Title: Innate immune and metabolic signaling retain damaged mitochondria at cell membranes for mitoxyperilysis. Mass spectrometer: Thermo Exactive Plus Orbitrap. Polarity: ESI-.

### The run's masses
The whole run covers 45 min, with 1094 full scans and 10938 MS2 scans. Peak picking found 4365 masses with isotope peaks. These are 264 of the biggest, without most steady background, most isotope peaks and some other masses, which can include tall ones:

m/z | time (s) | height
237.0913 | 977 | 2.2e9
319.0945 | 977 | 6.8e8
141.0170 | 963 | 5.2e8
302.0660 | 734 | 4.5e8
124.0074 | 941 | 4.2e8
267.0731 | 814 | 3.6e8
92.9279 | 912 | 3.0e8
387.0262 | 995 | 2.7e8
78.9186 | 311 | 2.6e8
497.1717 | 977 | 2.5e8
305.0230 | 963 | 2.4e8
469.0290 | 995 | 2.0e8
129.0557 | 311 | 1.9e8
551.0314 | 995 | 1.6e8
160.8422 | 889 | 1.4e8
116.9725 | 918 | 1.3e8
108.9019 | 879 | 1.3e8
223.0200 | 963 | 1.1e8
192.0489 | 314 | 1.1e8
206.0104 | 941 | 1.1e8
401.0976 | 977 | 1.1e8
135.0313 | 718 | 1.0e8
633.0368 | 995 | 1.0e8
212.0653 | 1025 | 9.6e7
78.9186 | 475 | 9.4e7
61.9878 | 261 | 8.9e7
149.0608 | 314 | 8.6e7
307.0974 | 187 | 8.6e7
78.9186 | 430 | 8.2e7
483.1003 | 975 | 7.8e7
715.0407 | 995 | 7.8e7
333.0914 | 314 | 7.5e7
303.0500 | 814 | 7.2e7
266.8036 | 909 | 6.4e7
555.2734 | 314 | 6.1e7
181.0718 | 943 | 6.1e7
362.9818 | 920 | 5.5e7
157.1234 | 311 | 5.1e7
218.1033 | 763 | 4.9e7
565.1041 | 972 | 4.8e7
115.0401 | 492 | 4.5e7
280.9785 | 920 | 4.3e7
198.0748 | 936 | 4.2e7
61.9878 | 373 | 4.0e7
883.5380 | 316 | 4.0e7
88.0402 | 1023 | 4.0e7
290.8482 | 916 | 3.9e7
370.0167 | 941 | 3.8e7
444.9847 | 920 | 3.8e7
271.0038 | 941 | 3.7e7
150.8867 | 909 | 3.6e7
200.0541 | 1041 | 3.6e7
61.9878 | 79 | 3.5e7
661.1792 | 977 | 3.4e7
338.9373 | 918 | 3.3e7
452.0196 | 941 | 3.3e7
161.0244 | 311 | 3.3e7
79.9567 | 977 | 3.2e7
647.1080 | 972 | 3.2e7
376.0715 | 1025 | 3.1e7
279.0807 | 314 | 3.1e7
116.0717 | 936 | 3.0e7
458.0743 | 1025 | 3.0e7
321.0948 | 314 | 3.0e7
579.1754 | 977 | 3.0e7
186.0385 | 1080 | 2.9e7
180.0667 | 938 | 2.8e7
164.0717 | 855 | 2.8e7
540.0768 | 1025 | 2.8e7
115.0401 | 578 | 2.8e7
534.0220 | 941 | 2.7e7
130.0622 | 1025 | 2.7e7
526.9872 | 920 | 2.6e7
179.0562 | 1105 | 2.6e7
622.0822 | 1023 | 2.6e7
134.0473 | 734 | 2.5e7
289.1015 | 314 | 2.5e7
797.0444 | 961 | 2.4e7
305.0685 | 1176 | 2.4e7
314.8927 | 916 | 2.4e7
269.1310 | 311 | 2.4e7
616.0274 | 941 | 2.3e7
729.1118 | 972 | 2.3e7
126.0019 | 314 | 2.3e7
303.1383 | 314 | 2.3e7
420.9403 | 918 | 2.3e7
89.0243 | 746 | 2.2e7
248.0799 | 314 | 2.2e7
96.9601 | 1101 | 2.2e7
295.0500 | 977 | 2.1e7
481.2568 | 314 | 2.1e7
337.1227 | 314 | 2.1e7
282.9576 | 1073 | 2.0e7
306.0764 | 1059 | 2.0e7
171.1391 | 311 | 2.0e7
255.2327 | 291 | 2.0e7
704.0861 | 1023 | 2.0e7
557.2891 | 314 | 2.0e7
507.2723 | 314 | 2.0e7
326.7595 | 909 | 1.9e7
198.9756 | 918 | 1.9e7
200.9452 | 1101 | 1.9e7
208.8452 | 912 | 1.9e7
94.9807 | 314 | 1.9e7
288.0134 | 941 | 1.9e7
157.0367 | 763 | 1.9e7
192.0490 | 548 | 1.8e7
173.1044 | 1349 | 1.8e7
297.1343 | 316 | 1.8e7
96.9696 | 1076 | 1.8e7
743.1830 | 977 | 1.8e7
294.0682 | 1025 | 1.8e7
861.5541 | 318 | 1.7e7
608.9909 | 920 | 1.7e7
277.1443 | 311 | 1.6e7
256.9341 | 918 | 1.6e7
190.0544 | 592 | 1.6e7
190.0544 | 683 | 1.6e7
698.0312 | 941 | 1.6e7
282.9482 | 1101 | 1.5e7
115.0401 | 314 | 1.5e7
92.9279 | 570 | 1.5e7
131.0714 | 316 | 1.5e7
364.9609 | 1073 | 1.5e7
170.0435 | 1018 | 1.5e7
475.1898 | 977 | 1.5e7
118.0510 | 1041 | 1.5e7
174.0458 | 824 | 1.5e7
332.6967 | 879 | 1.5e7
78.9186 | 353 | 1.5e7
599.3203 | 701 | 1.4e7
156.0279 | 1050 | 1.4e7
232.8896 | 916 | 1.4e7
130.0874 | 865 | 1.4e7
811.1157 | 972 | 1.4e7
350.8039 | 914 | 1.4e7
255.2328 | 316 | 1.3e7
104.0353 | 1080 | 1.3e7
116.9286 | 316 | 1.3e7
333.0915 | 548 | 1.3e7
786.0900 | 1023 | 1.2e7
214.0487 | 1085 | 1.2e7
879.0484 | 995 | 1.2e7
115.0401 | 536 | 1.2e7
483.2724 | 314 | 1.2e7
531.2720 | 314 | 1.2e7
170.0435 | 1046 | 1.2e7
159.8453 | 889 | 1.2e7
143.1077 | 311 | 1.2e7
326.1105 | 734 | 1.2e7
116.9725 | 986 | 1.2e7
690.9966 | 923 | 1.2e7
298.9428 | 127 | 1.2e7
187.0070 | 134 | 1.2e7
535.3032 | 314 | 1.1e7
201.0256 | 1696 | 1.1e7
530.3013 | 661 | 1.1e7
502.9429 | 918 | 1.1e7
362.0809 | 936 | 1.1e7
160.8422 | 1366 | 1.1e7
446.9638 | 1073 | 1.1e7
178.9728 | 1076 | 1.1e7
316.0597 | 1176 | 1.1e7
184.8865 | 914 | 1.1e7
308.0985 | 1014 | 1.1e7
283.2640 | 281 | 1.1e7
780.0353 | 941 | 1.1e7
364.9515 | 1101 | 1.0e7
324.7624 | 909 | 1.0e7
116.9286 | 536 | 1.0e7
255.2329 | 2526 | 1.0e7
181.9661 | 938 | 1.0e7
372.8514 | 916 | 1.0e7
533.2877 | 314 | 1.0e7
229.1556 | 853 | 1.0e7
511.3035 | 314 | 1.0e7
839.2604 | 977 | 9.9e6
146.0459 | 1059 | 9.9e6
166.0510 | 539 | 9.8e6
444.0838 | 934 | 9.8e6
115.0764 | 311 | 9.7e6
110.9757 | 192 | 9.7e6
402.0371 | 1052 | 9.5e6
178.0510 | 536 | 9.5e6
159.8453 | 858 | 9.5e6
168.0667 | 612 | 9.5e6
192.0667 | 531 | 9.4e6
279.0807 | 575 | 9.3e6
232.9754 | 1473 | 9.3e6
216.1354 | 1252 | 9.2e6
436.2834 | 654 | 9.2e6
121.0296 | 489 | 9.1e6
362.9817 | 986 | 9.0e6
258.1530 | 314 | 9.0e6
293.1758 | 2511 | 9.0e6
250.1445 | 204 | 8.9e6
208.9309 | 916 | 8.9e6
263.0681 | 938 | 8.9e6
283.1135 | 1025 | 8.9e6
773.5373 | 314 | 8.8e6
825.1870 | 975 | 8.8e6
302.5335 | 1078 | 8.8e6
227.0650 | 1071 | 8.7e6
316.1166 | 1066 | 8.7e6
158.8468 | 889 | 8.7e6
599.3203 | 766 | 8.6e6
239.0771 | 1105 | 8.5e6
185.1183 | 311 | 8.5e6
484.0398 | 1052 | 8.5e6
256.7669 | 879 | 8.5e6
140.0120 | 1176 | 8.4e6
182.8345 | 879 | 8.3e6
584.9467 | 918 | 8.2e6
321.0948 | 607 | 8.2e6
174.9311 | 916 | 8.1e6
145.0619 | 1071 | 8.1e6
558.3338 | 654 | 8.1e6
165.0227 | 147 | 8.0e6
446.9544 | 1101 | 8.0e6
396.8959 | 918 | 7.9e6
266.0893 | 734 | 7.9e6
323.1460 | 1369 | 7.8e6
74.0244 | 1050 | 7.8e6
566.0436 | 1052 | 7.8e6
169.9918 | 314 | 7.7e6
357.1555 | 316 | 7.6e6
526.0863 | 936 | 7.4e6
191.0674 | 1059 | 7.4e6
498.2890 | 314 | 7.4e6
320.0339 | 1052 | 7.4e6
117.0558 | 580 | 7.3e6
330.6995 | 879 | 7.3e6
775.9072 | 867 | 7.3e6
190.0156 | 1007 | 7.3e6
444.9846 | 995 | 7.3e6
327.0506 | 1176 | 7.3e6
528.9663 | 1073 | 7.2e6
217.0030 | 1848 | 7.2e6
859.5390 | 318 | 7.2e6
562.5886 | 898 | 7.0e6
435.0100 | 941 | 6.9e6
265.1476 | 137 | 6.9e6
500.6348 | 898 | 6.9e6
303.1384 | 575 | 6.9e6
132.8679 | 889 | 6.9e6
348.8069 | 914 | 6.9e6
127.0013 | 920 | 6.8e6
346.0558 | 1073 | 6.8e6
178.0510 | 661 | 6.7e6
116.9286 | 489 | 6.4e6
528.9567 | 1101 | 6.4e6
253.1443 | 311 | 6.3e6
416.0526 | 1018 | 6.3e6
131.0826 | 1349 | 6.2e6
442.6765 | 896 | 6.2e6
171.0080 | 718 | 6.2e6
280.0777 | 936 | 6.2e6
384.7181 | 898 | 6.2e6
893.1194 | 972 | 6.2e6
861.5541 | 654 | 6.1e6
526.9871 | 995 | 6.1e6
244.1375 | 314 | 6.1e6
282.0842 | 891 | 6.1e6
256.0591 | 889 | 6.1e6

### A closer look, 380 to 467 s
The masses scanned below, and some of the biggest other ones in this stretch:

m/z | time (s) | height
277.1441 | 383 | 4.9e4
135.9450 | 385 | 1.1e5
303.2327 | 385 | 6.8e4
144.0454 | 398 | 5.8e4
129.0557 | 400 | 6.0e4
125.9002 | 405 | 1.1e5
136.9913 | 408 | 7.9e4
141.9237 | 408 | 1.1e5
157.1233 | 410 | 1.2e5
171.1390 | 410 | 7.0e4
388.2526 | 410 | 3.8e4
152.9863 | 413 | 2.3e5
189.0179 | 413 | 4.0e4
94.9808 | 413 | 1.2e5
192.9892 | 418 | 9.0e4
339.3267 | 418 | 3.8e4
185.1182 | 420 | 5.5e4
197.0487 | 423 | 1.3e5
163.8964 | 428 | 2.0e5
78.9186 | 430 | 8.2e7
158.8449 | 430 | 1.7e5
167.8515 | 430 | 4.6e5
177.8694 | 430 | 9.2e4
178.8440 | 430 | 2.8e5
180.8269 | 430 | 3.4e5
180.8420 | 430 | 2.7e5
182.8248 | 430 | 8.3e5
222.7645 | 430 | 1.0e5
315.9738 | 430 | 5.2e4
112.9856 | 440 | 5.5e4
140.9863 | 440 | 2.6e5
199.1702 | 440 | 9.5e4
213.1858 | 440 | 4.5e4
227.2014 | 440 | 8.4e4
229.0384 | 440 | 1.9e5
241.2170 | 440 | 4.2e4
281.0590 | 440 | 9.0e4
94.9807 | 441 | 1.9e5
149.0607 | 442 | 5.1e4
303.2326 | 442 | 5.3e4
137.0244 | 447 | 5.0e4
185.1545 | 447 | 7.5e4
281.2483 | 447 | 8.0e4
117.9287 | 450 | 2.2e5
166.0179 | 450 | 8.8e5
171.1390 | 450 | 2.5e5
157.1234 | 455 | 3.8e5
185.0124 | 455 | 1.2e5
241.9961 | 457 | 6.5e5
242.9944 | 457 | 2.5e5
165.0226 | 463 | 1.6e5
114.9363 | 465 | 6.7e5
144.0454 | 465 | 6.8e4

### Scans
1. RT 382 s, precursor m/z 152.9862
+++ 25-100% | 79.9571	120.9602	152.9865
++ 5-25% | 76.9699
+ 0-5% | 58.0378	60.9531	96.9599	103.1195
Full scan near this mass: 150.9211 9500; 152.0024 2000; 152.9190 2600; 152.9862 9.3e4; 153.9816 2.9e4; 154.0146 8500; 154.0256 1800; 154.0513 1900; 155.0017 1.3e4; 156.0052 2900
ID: Ion formula C3H5O5S-; adduct and structure open. (p = 1.00). Class: Organic sulfonic acids and derivatives.
Peak assignments: 76.9699 CHO2S- (C2H4O3 lost); 120.9602 C2HO4S- (CH4O lost); 152.9865 precursor

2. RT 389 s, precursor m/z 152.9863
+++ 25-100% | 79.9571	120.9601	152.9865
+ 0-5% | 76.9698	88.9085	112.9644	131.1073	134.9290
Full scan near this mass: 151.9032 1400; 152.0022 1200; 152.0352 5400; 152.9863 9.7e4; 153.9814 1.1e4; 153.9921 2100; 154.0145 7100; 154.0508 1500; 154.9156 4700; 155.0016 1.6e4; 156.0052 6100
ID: [M-H]- of C3H6O5S; best candidate, uncertain: 2-methoxy-2-oxoethanesulfonic acid, COC(=O)CS(=O)(=O)O. (p = 0.53). Class: Organic sulfonic acids and derivatives.
Peak assignments: 76.9698 CHO2S- (C2H4O3 lost); 120.9601 C2HO4S- (CH4O lost); 152.9865 precursor
Chance of each structure for C3H6O5S [M-H]-: 2-methoxy-2-oxoethanesulfonic acid, COC(=O)CS(=O)(=O)O 53%; something else 47%

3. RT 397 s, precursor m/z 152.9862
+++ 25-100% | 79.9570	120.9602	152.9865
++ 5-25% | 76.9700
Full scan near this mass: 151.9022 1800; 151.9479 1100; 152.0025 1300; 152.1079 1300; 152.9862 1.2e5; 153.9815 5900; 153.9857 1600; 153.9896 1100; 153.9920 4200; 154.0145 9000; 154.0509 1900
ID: [M-H]- of C3H6O5S; best candidate, uncertain: 2-methoxy-2-oxoethanesulfonic acid, COC(=O)CS(=O)(=O)O. (p = 0.54). Class: Organic sulfonic acids and derivatives.
Peak assignments: 76.9700 CHO2S- (C2H4O3 lost); 120.9602 C2HO4S- (CH4O lost); 152.9865 precursor
Chance of each structure for C3H6O5S [M-H]-: 2-methoxy-2-oxoethanesulfonic acid, COC(=O)CS(=O)(=O)O 54%; something else 46%

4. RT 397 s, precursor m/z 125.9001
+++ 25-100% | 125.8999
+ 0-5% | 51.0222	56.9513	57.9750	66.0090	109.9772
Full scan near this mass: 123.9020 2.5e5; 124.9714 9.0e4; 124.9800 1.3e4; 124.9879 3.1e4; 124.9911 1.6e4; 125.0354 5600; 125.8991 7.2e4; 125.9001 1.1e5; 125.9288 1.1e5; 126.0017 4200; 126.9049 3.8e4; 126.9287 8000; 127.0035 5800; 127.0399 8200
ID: Likely inorganic or metal-containing ion. (p = 0.65) The spectrum may be mixed.

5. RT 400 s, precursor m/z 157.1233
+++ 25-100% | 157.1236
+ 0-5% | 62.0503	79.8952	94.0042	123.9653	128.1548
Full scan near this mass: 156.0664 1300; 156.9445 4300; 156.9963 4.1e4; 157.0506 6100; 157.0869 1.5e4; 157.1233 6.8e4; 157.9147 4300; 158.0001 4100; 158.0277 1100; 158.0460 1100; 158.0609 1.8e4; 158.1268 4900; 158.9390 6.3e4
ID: Ion formula C9H17O2-; adduct and structure open. The spectrum may be mixed.

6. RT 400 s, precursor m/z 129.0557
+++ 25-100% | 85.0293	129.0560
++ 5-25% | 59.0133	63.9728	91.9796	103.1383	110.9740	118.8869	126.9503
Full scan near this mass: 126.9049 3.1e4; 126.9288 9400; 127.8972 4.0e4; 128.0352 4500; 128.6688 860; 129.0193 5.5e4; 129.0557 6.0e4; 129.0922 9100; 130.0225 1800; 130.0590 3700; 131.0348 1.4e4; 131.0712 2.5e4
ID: Ion formula C6H9O3-; adduct and structure open. (p = 1.00).
Peak assignments: 59.0133 C2H3O2- (C4H6O lost); 85.0293 C4H5O2- (C2H4O lost); 129.0560 precursor

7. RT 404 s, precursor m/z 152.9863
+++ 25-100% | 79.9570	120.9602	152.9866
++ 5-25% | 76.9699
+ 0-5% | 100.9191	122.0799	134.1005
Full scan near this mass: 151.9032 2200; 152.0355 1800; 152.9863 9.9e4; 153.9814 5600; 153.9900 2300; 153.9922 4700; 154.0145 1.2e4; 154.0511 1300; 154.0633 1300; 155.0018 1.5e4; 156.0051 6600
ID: [M-H]- of C3H6O5S; best candidate, uncertain: 2-methoxy-2-oxoethanesulfonic acid, COC(=O)CS(=O)(=O)O. (p = 0.54). Class: Organic sulfonic acids and derivatives.
Peak assignments: 76.9699 CHO2S- (C2H4O3 lost); 120.9602 C2HO4S- (CH4O lost); 152.9866 precursor
Chance of each structure for C3H6O5S [M-H]-: 2-methoxy-2-oxoethanesulfonic acid, COC(=O)CS(=O)(=O)O 54%; something else 46%

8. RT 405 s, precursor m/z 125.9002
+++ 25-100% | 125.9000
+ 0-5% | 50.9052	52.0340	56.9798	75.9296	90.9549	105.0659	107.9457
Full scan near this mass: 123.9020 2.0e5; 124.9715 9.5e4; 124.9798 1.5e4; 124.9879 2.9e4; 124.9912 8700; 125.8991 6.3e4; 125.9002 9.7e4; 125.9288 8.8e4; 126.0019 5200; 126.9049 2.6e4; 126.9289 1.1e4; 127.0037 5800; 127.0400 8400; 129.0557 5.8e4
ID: Likely inorganic or metal-containing ion. (p = 0.65) The spectrum may be mixed.

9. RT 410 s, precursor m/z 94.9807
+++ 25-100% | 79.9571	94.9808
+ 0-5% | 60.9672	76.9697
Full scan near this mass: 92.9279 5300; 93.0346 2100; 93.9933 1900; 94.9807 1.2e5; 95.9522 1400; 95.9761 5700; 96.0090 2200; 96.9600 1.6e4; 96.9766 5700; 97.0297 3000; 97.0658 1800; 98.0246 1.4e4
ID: [M-H]- of CH4O3S; best candidate, uncertain: Methanesulfonic acid, CS(=O)(=O)O. (p = 0.51). Class: Organic sulfonic acids and derivatives.
Peak assignments: 76.9697 CHO2S- (H2O lost); 94.9808 precursor
Chance of each structure for CH4O3S [M-H]-: Methanesulfonic acid, CS(=O)(=O)O 51%; methanesulfinoperoxoic acid, CS(=O)OO 12%; C=S(=O)(O)O 4%; something else 33%

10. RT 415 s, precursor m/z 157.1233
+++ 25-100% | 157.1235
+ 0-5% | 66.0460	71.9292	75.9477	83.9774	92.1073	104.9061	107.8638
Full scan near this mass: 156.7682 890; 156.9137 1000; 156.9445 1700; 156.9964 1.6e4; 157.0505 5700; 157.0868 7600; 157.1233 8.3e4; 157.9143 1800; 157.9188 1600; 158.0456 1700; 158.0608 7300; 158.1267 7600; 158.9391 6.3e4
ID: Tentative composition C9H17O2-.

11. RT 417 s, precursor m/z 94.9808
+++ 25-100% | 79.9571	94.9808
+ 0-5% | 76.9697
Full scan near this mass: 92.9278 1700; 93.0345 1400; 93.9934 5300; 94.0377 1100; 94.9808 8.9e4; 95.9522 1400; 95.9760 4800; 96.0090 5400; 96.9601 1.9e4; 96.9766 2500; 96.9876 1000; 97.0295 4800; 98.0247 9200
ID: Tentatively Methanesulfonic acid, CS(=O)(=O)O or a related isomer (CH4O3S, [M-H]-). (p = 0.51).
Peak assignments: 76.9697 CHO2S- (H2O lost); 94.9808 precursor
Chance of each structure for CH4O3S [M-H]-: Methanesulfonic acid, CS(=O)(=O)O 48%; something else 52%

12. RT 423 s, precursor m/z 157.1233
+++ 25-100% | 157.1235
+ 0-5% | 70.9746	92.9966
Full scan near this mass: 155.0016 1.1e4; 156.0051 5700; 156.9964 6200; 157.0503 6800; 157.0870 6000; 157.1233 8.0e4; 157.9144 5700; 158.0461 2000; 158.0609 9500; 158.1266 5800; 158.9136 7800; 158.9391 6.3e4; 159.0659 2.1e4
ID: Ion formula C9H17O2-; adduct and structure open. A better scan would help confirm this.

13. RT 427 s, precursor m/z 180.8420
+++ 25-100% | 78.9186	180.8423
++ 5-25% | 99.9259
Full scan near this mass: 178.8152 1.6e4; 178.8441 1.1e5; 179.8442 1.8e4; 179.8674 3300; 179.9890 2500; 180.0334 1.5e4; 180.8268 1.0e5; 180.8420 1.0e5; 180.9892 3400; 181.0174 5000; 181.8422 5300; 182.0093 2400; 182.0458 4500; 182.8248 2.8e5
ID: Likely inorganic or metal-containing ion. (p = 0.65) The spectrum may be mixed.

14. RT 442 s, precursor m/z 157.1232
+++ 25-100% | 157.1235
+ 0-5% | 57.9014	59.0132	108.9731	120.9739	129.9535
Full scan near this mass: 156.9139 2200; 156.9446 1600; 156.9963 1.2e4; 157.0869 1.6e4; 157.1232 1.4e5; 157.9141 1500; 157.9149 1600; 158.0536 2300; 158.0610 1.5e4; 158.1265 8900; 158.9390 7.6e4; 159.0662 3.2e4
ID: Tentative composition C9H17O2-.

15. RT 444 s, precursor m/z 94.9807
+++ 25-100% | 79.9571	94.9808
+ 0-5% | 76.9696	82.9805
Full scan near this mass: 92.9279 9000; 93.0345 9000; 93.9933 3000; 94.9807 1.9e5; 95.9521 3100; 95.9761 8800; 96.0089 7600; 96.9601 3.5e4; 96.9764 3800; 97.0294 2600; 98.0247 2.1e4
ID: [M-H]- of CH4O3S; best candidate, uncertain: Methanesulfonic acid, CS(=O)(=O)O. (p = 0.60). Class: Organic sulfonic acids and derivatives.
Chance of each structure for CH4O3S [M-H]-: Methanesulfonic acid, CS(=O)(=O)O 60%; methanesulfinoperoxoic acid, CS(=O)OO 12%; C=S(=O)(O)O 4%; something else 24%

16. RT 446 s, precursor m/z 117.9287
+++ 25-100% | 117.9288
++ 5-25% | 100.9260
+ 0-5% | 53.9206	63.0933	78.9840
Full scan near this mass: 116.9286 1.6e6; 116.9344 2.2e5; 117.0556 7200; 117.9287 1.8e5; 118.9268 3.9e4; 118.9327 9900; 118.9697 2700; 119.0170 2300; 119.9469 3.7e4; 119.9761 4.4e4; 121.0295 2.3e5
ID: Likely inorganic or metal-containing ion. (p = 0.65)

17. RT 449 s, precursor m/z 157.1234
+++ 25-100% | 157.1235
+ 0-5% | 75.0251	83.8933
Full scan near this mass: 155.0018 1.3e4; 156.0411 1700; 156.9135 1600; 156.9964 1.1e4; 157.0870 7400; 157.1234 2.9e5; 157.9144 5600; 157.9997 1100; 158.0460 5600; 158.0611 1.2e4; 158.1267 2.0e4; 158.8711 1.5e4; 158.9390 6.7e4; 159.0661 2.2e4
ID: Ion formula C9H17O2-; adduct and structure open. A better scan would help confirm this.

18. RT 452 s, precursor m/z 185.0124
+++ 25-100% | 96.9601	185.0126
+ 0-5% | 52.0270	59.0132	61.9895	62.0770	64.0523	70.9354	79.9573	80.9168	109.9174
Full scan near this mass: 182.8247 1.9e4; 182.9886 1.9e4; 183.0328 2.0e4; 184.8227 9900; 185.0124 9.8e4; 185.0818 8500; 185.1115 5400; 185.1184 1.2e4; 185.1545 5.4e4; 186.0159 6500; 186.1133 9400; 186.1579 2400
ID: Likely inorganic or metal-containing ion. (p = 0.80)

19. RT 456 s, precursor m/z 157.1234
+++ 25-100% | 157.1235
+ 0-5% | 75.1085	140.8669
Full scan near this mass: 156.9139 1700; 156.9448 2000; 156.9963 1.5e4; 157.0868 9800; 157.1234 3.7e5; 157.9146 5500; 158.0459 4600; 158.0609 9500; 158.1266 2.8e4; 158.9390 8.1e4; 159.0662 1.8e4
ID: Ion formula C9H17O2-; adduct and structure open. A better scan would help confirm this.

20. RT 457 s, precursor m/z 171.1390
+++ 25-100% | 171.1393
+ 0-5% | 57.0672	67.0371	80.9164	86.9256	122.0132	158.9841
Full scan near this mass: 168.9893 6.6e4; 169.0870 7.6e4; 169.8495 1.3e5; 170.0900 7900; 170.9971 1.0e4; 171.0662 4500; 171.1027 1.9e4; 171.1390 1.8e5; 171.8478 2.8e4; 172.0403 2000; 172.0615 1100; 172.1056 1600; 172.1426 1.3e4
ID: Tentative composition C10H19O2-.

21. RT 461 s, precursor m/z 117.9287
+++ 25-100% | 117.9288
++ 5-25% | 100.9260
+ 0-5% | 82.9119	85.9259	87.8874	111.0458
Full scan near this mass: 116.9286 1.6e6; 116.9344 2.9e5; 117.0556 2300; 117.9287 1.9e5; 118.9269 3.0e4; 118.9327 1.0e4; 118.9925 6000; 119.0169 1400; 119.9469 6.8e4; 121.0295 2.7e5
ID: Likely inorganic or metal-containing ion. (p = 0.65)

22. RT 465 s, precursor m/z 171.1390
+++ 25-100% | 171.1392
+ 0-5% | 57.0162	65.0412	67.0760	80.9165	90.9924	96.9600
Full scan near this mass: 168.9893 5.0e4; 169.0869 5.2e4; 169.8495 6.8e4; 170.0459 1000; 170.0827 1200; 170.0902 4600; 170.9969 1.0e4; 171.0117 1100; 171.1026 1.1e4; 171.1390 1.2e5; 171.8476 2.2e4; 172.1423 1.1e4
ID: Ion formula C10H19O2-; adduct and structure open.

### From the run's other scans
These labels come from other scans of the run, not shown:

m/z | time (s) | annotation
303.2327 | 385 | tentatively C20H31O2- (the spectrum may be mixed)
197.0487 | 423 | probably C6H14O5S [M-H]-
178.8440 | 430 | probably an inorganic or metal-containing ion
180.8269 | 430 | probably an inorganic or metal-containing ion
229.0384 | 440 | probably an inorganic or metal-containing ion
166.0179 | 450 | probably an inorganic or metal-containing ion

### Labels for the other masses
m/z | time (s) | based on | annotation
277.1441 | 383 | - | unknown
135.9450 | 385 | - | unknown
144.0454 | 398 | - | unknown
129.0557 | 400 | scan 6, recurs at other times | C6H9O3- (perhaps background, or a peak's tail)
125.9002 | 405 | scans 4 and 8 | probably an inorganic or metal-containing ion
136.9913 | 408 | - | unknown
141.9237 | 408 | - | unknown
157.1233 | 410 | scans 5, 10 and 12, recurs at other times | probably C9H17O2- (the spectrum may be mixed) (perhaps background, or a peak's tail)
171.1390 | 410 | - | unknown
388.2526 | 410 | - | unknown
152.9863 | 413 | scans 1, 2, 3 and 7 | tentatively 2-methoxy-2-oxoethanesulfonic acid, C3H6O5S [M-H]-
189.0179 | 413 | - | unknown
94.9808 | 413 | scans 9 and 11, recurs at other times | tentatively Methanesulfonic acid, CH4O3S [M-H]-, usually a lab contaminant (perhaps background, or a peak's tail)
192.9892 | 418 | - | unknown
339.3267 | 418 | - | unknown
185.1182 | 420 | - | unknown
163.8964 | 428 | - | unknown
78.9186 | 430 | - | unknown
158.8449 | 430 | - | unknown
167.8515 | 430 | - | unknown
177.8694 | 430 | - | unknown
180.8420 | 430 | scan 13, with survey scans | probably an isotope peak of 178.8440
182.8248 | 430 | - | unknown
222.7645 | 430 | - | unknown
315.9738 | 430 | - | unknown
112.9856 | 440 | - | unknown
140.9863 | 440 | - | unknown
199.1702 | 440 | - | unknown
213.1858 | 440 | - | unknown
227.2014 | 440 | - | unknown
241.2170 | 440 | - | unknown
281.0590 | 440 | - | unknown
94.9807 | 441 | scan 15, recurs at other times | tentatively Methanesulfonic acid, CH4O3S [M-H]-, usually a lab contaminant (perhaps background, or a peak's tail)
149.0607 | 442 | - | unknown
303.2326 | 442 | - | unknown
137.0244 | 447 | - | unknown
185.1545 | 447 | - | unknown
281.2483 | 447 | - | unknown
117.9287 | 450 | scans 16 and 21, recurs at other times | probably an inorganic or metal-containing ion (perhaps background, or a peak's tail)
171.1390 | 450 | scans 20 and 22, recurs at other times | tentatively C10H19O2- (perhaps background, or a peak's tail)
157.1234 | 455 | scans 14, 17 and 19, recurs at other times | tentatively C9H17O2- (perhaps background, or a peak's tail)
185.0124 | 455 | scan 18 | probably an inorganic or metal-containing ion
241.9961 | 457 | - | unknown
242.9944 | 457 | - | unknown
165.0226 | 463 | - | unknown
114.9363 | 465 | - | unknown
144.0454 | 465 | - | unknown